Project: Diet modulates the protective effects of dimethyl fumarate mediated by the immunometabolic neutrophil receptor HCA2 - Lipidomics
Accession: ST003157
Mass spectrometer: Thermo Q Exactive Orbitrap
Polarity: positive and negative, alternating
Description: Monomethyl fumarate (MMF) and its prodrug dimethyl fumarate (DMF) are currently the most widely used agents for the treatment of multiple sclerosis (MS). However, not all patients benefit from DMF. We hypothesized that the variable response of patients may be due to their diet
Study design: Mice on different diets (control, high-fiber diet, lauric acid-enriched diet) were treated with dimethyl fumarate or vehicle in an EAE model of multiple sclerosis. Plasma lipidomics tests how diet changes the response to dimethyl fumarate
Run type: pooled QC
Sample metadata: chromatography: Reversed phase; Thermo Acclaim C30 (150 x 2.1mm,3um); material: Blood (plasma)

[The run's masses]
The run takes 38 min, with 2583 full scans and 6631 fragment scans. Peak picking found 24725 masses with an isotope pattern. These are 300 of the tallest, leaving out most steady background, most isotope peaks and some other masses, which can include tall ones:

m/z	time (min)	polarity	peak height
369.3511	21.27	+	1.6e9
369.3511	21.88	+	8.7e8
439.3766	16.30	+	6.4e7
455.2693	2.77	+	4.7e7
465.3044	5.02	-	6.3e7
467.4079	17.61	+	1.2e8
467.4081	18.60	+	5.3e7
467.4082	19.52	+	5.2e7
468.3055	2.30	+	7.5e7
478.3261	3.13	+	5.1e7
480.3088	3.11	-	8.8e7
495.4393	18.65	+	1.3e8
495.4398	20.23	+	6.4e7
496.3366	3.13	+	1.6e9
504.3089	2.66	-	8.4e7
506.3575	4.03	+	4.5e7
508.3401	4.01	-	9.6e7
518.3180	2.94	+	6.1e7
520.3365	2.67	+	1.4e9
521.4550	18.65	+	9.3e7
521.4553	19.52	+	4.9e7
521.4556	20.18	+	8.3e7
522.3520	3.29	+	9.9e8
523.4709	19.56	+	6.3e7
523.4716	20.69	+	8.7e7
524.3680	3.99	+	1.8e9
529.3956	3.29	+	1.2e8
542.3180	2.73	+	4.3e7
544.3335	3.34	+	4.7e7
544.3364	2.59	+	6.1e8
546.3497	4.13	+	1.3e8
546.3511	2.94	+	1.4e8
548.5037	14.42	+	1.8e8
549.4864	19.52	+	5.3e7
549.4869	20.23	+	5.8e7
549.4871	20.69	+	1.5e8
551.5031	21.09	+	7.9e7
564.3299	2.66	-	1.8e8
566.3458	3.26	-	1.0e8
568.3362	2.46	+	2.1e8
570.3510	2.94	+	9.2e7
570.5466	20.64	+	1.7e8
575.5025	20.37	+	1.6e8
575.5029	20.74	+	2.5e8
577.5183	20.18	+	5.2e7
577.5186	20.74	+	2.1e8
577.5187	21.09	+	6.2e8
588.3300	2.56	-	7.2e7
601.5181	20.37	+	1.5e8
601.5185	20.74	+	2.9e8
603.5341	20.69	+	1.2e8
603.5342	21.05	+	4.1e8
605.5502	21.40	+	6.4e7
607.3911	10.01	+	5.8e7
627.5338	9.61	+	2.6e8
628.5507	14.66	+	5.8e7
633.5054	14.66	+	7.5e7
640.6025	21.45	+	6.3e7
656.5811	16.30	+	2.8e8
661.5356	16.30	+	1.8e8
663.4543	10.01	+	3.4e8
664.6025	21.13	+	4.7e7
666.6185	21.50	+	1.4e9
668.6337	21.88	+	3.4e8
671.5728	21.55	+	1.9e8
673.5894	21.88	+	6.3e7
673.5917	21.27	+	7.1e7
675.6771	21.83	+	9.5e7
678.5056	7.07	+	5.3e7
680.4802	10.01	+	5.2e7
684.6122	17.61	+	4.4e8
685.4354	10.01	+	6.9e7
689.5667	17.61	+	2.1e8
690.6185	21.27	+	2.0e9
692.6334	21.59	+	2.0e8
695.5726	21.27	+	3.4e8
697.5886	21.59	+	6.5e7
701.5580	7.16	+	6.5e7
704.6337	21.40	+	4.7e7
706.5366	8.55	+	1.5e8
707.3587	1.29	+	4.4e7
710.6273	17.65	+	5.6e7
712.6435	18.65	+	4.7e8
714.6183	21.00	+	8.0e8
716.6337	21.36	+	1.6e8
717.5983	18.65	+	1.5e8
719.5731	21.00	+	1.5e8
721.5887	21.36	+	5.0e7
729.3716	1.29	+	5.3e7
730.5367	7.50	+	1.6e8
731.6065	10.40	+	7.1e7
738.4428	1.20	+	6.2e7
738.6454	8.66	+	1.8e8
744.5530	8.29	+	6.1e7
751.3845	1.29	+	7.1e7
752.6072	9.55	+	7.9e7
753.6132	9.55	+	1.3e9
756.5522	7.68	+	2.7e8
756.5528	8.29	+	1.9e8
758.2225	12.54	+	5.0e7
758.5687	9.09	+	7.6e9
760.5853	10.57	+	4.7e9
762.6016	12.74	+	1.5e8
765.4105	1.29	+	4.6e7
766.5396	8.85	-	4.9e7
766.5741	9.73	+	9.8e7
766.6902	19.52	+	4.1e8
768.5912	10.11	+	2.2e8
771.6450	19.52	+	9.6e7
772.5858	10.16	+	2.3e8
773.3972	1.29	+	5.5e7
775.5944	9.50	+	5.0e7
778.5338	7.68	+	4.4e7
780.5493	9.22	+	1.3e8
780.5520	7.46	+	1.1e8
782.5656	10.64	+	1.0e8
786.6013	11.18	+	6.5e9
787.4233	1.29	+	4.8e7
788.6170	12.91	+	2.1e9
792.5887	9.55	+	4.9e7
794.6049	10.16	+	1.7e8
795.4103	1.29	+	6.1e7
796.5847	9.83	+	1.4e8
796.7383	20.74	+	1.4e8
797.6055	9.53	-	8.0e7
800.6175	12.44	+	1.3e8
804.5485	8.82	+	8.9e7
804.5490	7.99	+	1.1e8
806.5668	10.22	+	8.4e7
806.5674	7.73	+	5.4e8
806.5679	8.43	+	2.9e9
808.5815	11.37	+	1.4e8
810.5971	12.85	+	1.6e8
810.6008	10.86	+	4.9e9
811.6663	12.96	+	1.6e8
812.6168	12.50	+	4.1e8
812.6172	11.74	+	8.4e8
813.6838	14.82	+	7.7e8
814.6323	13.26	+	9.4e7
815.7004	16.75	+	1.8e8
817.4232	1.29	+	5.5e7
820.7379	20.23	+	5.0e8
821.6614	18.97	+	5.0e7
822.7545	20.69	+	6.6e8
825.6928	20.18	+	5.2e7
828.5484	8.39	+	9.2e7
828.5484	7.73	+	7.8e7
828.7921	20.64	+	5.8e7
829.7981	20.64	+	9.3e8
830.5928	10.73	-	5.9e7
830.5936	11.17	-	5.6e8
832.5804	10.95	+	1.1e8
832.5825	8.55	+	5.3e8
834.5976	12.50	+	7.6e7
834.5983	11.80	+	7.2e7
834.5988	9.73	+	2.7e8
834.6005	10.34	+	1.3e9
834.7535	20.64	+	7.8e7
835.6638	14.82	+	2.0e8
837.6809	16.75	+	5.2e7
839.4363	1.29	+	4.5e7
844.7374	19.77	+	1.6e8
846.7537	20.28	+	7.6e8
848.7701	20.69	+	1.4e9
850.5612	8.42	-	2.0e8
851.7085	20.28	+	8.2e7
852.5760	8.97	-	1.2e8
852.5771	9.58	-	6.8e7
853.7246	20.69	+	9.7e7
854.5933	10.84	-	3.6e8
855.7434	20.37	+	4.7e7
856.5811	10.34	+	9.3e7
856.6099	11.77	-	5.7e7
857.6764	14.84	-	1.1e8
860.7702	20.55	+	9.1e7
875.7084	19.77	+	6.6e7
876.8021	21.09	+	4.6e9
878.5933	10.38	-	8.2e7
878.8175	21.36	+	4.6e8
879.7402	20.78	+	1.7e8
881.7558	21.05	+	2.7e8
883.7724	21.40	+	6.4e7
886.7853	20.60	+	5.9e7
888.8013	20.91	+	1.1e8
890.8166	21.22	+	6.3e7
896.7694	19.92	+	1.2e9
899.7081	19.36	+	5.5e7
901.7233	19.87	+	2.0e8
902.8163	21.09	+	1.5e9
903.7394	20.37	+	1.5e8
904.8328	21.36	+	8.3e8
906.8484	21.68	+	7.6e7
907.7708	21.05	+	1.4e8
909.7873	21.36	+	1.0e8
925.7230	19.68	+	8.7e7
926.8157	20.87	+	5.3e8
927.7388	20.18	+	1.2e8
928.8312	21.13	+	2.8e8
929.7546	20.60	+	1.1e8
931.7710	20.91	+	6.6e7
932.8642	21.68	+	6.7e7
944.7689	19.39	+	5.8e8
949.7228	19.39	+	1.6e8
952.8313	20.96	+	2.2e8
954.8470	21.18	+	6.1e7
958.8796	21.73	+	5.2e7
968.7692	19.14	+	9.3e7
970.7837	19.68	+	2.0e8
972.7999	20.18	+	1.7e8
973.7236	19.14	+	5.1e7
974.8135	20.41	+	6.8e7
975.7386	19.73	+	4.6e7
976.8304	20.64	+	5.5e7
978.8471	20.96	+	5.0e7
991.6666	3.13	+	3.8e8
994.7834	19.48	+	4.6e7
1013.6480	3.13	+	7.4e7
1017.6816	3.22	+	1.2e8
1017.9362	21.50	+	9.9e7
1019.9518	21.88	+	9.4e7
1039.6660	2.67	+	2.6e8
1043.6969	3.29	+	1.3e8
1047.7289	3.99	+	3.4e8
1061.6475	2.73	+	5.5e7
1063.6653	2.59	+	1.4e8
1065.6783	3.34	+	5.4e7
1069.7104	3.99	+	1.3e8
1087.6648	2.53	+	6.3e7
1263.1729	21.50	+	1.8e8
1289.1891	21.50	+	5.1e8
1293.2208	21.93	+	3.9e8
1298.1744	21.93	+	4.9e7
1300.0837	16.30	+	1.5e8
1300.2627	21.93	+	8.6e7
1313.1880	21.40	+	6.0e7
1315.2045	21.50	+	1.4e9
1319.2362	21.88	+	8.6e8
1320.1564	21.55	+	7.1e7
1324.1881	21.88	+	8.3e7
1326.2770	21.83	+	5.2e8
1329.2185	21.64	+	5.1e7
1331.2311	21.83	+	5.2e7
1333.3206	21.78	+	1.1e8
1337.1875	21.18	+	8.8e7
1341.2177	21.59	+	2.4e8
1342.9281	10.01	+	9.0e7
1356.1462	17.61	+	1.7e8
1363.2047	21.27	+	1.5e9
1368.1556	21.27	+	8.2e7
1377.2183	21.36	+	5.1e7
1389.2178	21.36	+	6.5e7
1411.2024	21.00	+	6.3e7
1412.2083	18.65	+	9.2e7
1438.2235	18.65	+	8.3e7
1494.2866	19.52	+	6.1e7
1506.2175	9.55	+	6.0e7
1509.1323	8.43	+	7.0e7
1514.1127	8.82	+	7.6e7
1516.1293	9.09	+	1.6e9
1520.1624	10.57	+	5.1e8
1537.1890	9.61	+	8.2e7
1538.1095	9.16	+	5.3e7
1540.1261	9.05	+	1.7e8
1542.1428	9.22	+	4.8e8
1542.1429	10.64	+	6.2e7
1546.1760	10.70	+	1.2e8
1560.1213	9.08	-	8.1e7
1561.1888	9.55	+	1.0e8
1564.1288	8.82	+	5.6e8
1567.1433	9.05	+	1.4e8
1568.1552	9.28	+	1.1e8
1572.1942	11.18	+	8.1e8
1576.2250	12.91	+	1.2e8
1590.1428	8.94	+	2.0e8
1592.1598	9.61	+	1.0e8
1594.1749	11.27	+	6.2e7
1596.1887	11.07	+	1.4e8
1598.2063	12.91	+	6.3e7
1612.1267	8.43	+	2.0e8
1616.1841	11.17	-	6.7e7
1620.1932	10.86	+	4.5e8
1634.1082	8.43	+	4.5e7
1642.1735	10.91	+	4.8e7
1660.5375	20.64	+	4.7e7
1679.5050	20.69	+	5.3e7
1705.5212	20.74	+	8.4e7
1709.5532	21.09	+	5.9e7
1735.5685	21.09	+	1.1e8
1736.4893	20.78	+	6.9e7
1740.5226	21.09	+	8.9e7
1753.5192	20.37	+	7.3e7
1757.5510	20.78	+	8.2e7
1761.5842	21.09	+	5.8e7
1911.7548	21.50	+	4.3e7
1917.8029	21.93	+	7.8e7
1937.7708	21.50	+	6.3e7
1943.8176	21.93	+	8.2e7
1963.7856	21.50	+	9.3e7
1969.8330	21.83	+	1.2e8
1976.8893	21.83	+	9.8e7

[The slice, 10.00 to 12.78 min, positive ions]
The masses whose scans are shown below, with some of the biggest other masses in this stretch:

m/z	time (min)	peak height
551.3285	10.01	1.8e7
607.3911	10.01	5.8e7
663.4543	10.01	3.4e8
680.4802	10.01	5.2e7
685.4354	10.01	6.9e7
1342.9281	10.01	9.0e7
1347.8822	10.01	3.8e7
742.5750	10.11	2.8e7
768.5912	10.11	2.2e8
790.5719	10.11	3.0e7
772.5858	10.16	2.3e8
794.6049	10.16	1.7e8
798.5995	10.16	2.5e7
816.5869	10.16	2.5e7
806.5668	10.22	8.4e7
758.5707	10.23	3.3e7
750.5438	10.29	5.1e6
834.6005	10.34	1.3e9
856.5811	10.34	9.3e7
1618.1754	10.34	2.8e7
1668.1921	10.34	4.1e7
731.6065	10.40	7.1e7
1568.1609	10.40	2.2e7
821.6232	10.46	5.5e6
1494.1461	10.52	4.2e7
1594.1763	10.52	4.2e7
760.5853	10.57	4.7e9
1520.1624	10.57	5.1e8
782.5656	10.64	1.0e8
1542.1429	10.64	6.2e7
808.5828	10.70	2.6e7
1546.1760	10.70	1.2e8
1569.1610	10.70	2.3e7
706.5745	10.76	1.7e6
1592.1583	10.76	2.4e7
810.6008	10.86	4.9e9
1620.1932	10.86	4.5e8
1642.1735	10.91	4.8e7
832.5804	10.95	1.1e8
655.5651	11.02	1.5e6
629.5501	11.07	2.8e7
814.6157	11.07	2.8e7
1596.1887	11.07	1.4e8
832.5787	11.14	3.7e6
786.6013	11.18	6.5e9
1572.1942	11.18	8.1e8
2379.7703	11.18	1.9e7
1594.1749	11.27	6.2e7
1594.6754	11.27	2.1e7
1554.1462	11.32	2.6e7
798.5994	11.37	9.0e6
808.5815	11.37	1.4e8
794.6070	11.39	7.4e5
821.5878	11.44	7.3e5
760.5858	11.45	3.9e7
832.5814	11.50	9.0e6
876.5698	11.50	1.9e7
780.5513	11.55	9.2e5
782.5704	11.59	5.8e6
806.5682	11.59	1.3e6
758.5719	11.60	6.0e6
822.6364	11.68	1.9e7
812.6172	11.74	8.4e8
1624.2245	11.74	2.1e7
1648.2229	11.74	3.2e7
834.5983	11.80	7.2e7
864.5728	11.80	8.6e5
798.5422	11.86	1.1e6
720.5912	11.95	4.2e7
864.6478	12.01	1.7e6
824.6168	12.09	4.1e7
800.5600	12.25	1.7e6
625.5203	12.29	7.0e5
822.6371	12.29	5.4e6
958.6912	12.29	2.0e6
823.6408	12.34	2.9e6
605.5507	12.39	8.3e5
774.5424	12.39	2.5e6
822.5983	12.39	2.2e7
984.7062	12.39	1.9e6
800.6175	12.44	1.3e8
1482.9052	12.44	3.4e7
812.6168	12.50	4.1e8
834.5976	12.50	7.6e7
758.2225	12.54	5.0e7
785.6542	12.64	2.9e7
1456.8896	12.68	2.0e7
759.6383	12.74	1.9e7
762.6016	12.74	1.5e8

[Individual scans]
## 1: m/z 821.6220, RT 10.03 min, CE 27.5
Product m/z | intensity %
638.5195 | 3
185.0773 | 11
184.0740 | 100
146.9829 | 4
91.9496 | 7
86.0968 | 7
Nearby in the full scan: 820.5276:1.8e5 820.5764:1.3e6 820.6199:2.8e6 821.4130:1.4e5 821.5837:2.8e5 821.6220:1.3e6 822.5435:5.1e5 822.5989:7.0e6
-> Likely the lipid PC O-40:6 (C48H86NO7P, [M+H]+). The selected precursor is its M+1 isotope peak.

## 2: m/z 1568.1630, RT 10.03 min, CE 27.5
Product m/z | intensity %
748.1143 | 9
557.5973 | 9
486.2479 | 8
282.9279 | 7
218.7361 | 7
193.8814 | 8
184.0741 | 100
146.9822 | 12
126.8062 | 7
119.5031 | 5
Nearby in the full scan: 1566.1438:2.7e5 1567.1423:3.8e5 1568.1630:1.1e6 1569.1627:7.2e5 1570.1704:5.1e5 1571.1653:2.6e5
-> Likely the lipid PC O-36:4;O (C44H82NO8P, [2M+H]+). Another ion of the same compound would help confirm this.
Peak assignments: 184.0741: C5H15NO4P+ | 282.9279: C2H5O12P2+

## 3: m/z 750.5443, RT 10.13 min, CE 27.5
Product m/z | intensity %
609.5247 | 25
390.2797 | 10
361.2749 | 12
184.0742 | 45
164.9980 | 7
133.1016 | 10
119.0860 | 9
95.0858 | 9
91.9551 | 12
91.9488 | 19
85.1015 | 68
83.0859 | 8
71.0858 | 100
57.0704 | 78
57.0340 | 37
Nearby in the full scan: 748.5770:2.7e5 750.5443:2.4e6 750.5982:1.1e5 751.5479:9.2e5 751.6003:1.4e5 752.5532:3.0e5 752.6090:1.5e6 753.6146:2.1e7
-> The ion is C43H77NO7P+. This scan alone may not settle the call.
Peak assignments: 57.0340: C3H5O+ | 57.0704: C4H9+ | 71.0858: C5H11+ | 83.0859: C6H11+ | 85.1015: C6H13+ | 95.0858: C7H11+ | 119.0860: C9H11+ | 133.1016: C10H13+ | 184.0742: C5H15NO4P+ | 361.2749: C23H37O3+

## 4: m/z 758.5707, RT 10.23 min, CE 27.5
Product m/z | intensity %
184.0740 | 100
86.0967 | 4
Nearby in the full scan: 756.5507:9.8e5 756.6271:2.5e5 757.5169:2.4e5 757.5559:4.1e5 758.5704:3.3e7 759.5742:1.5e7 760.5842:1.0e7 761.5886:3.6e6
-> Lipid PC 34:2 (C42H80NO8P, [M+H]+); chains and positions are not fixed.
Peak assignments: 184.0740: C5H15NO4P+

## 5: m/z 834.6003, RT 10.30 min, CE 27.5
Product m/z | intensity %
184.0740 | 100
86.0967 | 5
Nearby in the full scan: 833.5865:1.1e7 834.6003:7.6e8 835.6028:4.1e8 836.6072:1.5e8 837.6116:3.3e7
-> Fragments are those of a phosphatidylcholine. Mass fits PC 40:6, C48H84NO8P, as [M+H]+.
Peak assignments: 86.0967: C5H12N+ | 184.0740: C5H15NO4P+

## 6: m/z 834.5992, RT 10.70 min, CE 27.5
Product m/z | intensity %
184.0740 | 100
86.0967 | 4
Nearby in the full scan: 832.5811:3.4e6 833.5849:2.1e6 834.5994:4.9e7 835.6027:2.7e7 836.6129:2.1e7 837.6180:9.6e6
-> Likely formula C48H84NO8P ([M+H]+, ion C48H85NO8P+). Likely class: Glycerophospholipids.
Peak assignments: 184.0740: C5H15NO4P+

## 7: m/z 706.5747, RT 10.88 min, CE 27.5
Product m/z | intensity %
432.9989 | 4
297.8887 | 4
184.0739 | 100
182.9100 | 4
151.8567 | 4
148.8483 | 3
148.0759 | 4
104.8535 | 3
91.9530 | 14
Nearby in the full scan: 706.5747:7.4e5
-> [M+H]+ of PC O-31:0, C39H80NO7P (rule-based lipid annotation).
Peak assignments: 184.0739: C5H15NO4P+

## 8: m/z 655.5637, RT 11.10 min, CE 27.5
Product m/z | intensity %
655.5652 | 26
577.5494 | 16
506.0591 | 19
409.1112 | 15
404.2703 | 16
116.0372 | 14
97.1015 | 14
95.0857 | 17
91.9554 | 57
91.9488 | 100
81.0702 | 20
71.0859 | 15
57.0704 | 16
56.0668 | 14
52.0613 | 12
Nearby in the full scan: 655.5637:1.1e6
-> Low-mass fragments fit 97.1015 C7H13+, 95.0857 C7H11+, 81.0702 C6H9+, 71.0859 C5H11+, 57.0704 C4H9+. No confident formula. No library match.

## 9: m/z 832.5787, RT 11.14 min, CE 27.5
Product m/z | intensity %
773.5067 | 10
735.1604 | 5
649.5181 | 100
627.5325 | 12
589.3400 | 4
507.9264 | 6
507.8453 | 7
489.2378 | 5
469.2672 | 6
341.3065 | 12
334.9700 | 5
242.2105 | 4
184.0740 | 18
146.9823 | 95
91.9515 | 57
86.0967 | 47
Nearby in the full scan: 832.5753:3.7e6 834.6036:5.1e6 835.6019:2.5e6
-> Likely formula C46H84NO8P ([M+Na]+, ion C46H84NNaO8P+). Likely class: Glycerophospholipids.
Peak assignments: 86.0967: C5H12N+ | 146.9823: C2H5NaO4P+ | 242.2105: C14H28NO2+ | 341.3065: C21H41O3+ | 489.2378: C25H39NaO6P+ | 773.5067: C43H75NaO8P+ (C3H9N lost)

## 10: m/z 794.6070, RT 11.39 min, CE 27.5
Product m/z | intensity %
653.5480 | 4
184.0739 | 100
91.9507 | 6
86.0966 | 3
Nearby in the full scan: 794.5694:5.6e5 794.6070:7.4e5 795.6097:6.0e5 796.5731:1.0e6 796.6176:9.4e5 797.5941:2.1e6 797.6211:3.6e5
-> ether phosphatidylcholine; PC O-38:5; C46H84NO7P; [M+H]+.
Peak assignments: 184.0739: C5H15NO4P+

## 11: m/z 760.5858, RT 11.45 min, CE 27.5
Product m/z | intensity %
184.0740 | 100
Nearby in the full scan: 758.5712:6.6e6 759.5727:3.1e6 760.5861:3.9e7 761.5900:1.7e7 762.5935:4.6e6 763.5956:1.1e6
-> Likely formula C42H82NO8P ([M+H]+, ion C42H83NO8P+). Likely class: Glycerophospholipids.
Peak assignments: 184.0740: C5H15NO4P+

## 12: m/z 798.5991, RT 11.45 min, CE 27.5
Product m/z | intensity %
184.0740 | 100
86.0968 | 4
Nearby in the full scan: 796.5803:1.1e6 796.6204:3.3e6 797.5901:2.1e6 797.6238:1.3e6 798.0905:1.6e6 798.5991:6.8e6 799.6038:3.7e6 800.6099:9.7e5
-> The ion is C45H85NO8P+.
Peak assignments: 184.0740: C5H15NO4P+

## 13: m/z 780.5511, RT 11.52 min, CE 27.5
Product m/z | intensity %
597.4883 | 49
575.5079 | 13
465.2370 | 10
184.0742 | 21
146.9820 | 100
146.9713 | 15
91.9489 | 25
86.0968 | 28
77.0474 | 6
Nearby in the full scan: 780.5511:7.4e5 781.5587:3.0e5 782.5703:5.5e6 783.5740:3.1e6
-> Likely formula C42H80NO8P ([M+Na]+, ion C42H80NNaO8P+). Likely class: Glycerophospholipids.
Peak assignments: 86.0968: C5H12N+ | 146.9713: C3H2NO4P+• | 146.9820: C2H5NaO4P+ | 465.2370: C23H39NaO6P+

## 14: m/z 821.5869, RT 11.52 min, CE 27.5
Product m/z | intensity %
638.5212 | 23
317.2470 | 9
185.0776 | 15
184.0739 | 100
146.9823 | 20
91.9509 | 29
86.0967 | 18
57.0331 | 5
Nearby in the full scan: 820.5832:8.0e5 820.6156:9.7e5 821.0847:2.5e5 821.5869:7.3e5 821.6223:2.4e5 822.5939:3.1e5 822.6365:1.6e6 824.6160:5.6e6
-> Low-mass fragments fit 86.0967 C5H12N+, 57.0331 C3H5O+. No confident formula. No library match.

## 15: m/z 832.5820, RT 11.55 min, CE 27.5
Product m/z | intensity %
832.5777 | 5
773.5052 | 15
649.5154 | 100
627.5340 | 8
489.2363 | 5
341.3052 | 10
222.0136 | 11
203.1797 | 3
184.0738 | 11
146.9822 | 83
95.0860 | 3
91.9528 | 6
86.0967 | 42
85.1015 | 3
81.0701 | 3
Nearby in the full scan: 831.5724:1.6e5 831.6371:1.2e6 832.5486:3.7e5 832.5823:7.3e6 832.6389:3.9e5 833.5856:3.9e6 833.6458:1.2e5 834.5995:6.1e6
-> Likely formula C46H84NO8P ([M+Na]+, ion C46H84NNaO8P+). Likely class: Glycerophospholipids.
Peak assignments: 86.0967: C5H12N+ | 146.9822: C2H5NaO4P+ | 222.0136: C4H10NNaO6P+ | 341.3052: C21H41O3+ | 489.2363: C25H39NaO6P+ | 832.5777: C46H84NNaO8P+ (precursor)

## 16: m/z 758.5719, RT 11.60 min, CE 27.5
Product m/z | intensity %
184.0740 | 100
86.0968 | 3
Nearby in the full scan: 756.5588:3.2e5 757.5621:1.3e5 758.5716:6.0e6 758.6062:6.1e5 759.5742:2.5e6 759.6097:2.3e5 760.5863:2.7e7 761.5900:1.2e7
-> Lipid PC 34:2 (C42H80NO8P, [M+H]+); chains and positions are not fixed.
Peak assignments: 184.0740: C5H15NO4P+

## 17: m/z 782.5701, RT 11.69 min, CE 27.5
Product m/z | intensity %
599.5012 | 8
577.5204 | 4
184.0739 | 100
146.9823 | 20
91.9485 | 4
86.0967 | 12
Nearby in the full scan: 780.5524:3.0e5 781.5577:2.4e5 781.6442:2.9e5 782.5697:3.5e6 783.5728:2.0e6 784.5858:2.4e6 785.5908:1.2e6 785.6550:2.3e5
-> The ion is C42H82NNaO8P+. Likely class: Glycerophospholipids.
Peak assignments: 86.0967: C5H12N+ | 146.9823: C2H5NaO4P+

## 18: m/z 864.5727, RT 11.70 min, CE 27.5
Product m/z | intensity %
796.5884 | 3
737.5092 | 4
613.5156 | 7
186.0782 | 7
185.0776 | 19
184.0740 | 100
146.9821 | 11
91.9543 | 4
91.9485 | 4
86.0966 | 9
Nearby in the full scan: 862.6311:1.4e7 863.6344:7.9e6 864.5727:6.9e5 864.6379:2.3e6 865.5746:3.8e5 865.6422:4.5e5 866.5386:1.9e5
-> The ion is C46H84NNaO10P+. Another ion of the same compound would help confirm this.
Peak assignments: 86.0966: C5H12N+ | 146.9821: C2H5NaO4P+

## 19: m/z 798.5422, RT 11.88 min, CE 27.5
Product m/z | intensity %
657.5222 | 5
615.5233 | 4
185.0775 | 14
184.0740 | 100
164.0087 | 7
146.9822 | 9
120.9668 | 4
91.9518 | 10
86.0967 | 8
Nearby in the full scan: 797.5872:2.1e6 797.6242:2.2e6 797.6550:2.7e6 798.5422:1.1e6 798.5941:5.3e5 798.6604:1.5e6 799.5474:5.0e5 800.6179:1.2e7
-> The ion is C42H82KNO8P+. Likely class: Glycerophospholipids. Another ion of the same compound would help confirm this.
Peak assignments: 86.0967: C5H12N+

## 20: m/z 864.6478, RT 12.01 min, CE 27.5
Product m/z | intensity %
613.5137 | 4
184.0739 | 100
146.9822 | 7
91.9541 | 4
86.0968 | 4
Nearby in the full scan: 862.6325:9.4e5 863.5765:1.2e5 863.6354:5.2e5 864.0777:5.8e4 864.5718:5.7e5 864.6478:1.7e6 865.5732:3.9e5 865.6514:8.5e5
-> Likely formula C50H90NO8P ([M+H]+, ion C50H91NO8P+). Likely class: Glycerophospholipids.
Peak assignments: 86.0968: C5H12N+ | 184.0739: C5H15NO4P+

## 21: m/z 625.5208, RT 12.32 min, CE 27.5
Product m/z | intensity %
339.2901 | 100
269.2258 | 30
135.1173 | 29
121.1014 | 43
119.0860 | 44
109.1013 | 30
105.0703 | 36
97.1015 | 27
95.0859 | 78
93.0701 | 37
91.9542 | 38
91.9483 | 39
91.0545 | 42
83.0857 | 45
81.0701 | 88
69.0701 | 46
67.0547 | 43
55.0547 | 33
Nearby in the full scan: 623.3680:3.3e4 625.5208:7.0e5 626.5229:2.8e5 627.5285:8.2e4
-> Likely formula C41H70O5 ([M+H-H2O]+, ion C41H69O4+).
Peak assignments: 55.0547: C4H7+ | 67.0547: C5H7+ | 69.0701: C5H9+ | 81.0701: C6H9+ | 83.0857: C6H11+ | 91.0545: C7H7+ | 93.0701: C7H9+ | 95.0859: C7H11+ | 97.1015: C7H13+ | 105.0703: C8H9+ | 109.1013: C8H13+ | 119.0860: C9H11+ | 121.1014: C9H13+ | 135.1173: C10H15+ | 269.2258: C20H29+ | 339.2901: C21H39O3+

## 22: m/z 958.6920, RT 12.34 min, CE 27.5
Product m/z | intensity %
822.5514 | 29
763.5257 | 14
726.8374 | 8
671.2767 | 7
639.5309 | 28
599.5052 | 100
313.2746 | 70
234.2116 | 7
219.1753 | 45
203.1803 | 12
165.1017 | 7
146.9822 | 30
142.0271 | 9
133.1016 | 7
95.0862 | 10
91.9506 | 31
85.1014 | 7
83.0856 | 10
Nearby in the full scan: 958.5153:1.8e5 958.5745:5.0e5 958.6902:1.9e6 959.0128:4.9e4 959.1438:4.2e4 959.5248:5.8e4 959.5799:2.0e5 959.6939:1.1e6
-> Low-mass fragments fit 133.1016 C10H13+, 95.0862 C7H11+, 85.1014 C6H13+, 83.0856 C6H11+. No confident formula. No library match.

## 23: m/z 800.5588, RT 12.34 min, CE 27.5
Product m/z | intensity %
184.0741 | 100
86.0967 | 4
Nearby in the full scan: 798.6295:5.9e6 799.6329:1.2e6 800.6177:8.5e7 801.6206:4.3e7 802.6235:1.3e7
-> Likely the lipid PC 34:0 (C42H84NO8P, [M+K]+). Another ion of the same compound would help confirm this. The spectrum may be mixed.

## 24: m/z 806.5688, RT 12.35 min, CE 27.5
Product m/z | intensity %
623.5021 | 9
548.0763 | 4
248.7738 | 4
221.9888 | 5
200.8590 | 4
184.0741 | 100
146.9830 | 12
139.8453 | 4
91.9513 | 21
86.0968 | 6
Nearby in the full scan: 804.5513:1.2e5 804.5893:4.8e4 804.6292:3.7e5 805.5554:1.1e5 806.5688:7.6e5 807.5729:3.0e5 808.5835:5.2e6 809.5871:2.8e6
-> Likely the lipid PC 38:6 (C46H80NO8P, [M+H]+).
Peak assignments: 86.0968: C5H12N+ | 184.0741: C5H15NO4P+

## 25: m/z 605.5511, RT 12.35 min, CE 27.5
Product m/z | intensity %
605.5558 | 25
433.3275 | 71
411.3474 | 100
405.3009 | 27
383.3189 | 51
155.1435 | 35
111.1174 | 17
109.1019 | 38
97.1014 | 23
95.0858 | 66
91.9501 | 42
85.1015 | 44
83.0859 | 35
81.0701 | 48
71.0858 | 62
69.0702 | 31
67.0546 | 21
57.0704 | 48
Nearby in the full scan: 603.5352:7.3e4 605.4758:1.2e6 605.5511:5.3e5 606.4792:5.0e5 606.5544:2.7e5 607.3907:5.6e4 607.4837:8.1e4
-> Ion formula probably C39H73O4+. The spectrum may be mixed.
Peak assignments: 57.0704: C4H9+ | 67.0546: C5H7+ | 69.0702: C5H9+ | 71.0858: C5H11+ | 81.0701: C6H9+ | 83.0859: C6H11+ | 85.1015: C6H13+ | 95.0858: C7H11+ | 97.1014: C7H13+ | 109.1019: C8H13+ | 111.1174: C8H15+ | 155.1435: C10H19O+ | 383.3189: C23H43O4+ | 411.3474: C25H47O4+ | 605.5558: C39H73O4+ (precursor)

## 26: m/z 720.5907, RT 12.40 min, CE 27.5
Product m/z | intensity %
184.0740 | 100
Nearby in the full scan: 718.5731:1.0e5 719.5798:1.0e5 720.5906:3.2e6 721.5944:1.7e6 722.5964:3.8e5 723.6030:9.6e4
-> Likely the lipid PC O-32:0 (C40H82NO7P, [M+H]+).
Peak assignments: 184.0740: C5H15NO4P+

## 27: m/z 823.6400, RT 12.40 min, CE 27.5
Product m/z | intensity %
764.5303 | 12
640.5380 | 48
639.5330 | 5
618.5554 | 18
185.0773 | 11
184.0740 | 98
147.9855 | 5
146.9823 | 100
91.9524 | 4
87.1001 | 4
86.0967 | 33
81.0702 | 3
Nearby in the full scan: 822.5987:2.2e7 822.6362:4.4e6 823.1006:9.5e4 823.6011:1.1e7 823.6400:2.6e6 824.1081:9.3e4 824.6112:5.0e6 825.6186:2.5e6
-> Ion formula probably C48H89NO7P+. The selected precursor is its M+1 isotope peak. The spectrum may be mixed.

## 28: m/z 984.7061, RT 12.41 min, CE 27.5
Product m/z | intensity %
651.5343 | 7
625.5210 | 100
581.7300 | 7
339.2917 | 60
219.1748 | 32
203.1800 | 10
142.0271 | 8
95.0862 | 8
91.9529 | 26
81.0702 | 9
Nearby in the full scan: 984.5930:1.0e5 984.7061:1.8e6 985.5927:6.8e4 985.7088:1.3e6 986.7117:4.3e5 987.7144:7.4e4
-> Low-mass fragments fit 95.0862 C7H11+, 81.0702 C6H9+. No confident formula. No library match.

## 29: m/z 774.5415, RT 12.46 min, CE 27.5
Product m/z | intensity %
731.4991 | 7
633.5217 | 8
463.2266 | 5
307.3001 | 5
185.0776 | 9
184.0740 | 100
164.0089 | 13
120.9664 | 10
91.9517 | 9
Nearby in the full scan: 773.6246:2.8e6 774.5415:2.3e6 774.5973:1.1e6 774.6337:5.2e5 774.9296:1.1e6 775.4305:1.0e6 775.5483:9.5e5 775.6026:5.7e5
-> Ion formula probably C43H78NNaO7P+. Likely class: Glycerophospholipids. Another ion of the same compound would help confirm this. The spectrum may be mixed.
Peak assignments: 164.0089: C2H8NNaO4P+ | 463.2266: C23H37NaO6P+ | 633.5217: C41H70NaO3+ | 731.4991: C41H73NaO7P+ (C2H5N lost)

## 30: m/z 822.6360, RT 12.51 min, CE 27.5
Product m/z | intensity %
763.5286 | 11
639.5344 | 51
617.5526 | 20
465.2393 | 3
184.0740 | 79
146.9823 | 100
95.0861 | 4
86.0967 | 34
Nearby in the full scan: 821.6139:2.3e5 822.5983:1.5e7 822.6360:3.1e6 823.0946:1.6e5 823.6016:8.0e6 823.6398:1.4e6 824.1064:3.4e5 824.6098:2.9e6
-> Ion formula probably C48H89NO7P+. Another ion of the same compound would help confirm this. The spectrum may be mixed.
Peak assignments: 86.0967: C5H12N+ | 184.0740: C5H15NO4P+ | 617.5526: C40H73O4+

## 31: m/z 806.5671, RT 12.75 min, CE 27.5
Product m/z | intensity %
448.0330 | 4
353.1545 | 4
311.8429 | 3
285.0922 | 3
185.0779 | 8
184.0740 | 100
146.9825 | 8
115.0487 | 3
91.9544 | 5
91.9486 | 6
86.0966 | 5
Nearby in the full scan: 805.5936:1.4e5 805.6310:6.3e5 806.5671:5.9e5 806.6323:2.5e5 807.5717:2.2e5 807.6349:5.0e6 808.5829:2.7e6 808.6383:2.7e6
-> Likely the lipid PC 38:6 (C46H80NO8P, [M+H]+).
Peak assignments: 86.0966: C5H12N+ | 184.0740: C5H15NO4P+

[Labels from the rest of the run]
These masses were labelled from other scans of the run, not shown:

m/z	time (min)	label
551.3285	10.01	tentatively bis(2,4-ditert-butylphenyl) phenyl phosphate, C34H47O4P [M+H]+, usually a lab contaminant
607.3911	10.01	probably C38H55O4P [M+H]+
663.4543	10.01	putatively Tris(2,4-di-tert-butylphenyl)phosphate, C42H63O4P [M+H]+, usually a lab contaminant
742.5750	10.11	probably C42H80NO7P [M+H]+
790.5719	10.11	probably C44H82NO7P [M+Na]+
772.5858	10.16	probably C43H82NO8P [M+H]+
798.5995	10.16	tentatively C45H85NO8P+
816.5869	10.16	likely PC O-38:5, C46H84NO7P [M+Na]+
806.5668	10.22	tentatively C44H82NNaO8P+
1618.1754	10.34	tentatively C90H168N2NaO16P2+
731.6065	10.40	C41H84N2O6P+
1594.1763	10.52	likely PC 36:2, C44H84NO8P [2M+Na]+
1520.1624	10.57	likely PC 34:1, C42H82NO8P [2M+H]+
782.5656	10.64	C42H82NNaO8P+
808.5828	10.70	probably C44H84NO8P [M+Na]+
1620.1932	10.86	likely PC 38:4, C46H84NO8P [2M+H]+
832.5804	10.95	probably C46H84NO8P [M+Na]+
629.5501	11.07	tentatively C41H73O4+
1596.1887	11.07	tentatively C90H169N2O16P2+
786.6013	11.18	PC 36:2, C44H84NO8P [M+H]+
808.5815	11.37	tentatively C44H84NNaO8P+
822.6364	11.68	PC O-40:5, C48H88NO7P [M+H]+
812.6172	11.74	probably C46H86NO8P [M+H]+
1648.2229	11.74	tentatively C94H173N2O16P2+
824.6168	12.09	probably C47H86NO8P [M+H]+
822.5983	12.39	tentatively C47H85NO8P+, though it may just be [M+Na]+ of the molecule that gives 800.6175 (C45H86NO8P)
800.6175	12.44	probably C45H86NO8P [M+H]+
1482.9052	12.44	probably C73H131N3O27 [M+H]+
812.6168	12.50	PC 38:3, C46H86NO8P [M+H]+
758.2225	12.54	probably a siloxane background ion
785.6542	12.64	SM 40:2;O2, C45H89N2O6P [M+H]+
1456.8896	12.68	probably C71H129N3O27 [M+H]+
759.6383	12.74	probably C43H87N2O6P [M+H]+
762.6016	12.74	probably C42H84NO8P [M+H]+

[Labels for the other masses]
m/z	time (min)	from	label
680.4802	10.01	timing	probably [M+NH4]+ of the molecule that gives 663.4543 (putatively Tris(2,4-di-tert-butylphenyl)phosphate), usually a lab contaminant
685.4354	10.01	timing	probably [M+Na]+ of the molecule that gives 663.4543 (putatively Tris(2,4-di-tert-butylphenyl)phosphate), usually a lab contaminant
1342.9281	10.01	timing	probably [2M+NH4]+ of the molecule that gives 663.4543 (putatively Tris(2,4-di-tert-butylphenyl)phosphate), usually a lab contaminant
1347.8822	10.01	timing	probably [2M+Na]+ of the molecule that gives 663.4543 (putatively Tris(2,4-di-tert-butylphenyl)phosphate), usually a lab contaminant
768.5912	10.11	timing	probably [M+H]+ of the molecule that gives 790.5719 (C44H82NO7P)
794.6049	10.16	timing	probably [M+H]+ of the molecule that gives 816.5869 (likely PC O-38:5)
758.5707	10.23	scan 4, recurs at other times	PC 34:2, C42H80NO8P [M+H]+ (perhaps background, or a peak's tail)
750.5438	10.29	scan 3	probably C43H77NO7P+
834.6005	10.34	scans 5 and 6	PC 40:6, C48H84NO8P [M+H]+
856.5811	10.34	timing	probably [M+Na]+ of the molecule that gives 834.6005 (PC 40:6)
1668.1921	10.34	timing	probably [2M+H]+ of the molecule that gives 834.6005 (PC 40:6)
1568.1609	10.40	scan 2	likely PC O-36:4;O, C44H82NO8P [2M+H]+
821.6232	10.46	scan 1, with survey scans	probably an isotope peak of 820.6202
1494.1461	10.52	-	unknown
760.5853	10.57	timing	probably [M+H]+ of the molecule that gives 1520.1624 (likely PC 34:1)
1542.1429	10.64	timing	probably [2M+Na]+ of the molecule that gives 1520.1624 (likely PC 34:1)
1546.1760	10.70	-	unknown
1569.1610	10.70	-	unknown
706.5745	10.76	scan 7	PC O-31:0, C39H80NO7P [M+H]+
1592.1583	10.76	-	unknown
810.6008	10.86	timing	probably [M+H]+ of the molecule that gives 1620.1932 (likely PC 38:4)
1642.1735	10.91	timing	probably [2M+Na]+ of the molecule that gives 1620.1932 (likely PC 38:4)
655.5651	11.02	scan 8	unknown
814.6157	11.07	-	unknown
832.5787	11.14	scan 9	probably C46H84NO8P [M+Na]+
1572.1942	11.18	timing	probably [2M+H]+ of the molecule that gives 786.6013 (PC 36:2)
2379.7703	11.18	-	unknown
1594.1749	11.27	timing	probably [2M+Na]+ of the molecule that gives 786.6013 (PC 36:2)
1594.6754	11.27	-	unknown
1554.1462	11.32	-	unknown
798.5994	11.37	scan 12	C45H85NO8P+
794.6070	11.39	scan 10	PC O-38:5, C46H84NO7P [M+H]+
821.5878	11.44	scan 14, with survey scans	probably an isotope peak of 820.5819
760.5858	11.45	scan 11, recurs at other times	probably C42H82NO8P [M+H]+ (perhaps background, or a peak's tail)
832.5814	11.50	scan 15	probably C46H84NO8P [M+Na]+
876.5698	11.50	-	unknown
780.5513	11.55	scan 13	probably C42H80NO8P [M+Na]+
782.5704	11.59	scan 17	C42H82NNaO8P+
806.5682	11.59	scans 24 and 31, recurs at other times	likely PC 38:6, C46H80NO8P [M+H]+ (perhaps background, or a peak's tail)
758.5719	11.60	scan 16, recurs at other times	PC 34:2, C42H80NO8P [M+H]+ (perhaps background, or a peak's tail)
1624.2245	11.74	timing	probably [2M+H]+ of the molecule that gives 812.6172 (C46H86NO8P)
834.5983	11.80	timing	probably [M+Na]+ of the molecule that gives 812.6172 (C46H86NO8P)
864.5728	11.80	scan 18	probably C46H84NNaO10P+
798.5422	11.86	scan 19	probably C42H82KNO8P+
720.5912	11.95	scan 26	likely PC O-32:0, C40H82NO7P [M+H]+
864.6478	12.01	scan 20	probably C50H90NO8P [M+H]+
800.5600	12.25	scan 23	likely PC 34:0, C42H84NO8P [M+K]+ (the spectrum may be mixed)
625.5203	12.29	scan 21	probably C41H70O5 [M+H-H2O]+
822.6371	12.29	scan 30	tentatively C48H89NO7P+ (the spectrum may be mixed)
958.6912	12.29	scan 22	unknown
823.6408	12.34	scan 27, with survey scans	probably an isotope peak of 822.6371
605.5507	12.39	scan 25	tentatively C39H73O4+ (the spectrum may be mixed)
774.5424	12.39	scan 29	tentatively C43H78NNaO7P+ (the spectrum may be mixed)
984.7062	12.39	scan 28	unknown
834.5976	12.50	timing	probably [M+Na]+ of the molecule that gives 812.6168 (PC 38:3)

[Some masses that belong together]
- At 10.01 min, 5 masses probably come from one molecule, putatively Tris(2,4-di-tert-butylphenyl)phosphate (C42H63O4P), usually a lab contaminant: 663.4543 [M+H]+, 685.4354 [M+Na]+, 680.4802 [M+NH4]+, 1347.8822 [2M+Na]+ and 1342.9281 [2M+NH4]+.
- At 10.11 min, 2 masses probably come from one molecule, C44H82NO7P: 790.5719 [M+Na]+ and 768.5912 [M+H]+.
- At 10.16 min, 2 masses probably come from one molecule, likely PC O-38:5 (C46H84NO7P): 816.5869 [M+Na]+ and 794.6049 [M+H]+.
- At 10.34 min, 3 masses probably come from one molecule, PC 40:6 (C48H84NO8P): 834.6005 [M+H]+, 856.5811 [M+Na]+ and 1668.1921 [2M+H]+.
- At 10.57 min, 3 masses probably come from one molecule, likely PC 34:1 (C42H82NO8P): 1520.1624 [2M+H]+, 760.5853 [M+H]+ and 1542.1429 [2M+Na]+.
- At 10.86 min, 3 masses probably come from one molecule, likely PC 38:4 (C46H84NO8P): 1620.1932 [2M+H]+, 810.6008 [M+H]+ and 1642.1735 [2M+Na]+.
- At 11.18 min, 3 masses probably come from one molecule, PC 36:2 (C44H84NO8P): 786.6013 [M+H]+, 1572.1942 [2M+H]+ and 1594.1749 [2M+Na]+.
- At 11.74 min, 3 masses probably come from one molecule, C46H86NO8P: 812.6172 [M+H]+, 834.5983 [M+Na]+ and 1624.2245 [2M+H]+.
- At 12.50 min, 2 masses probably come from one molecule, PC 38:3 (C46H86NO8P): 812.6168 [M+H]+ and 834.5976 [M+Na]+.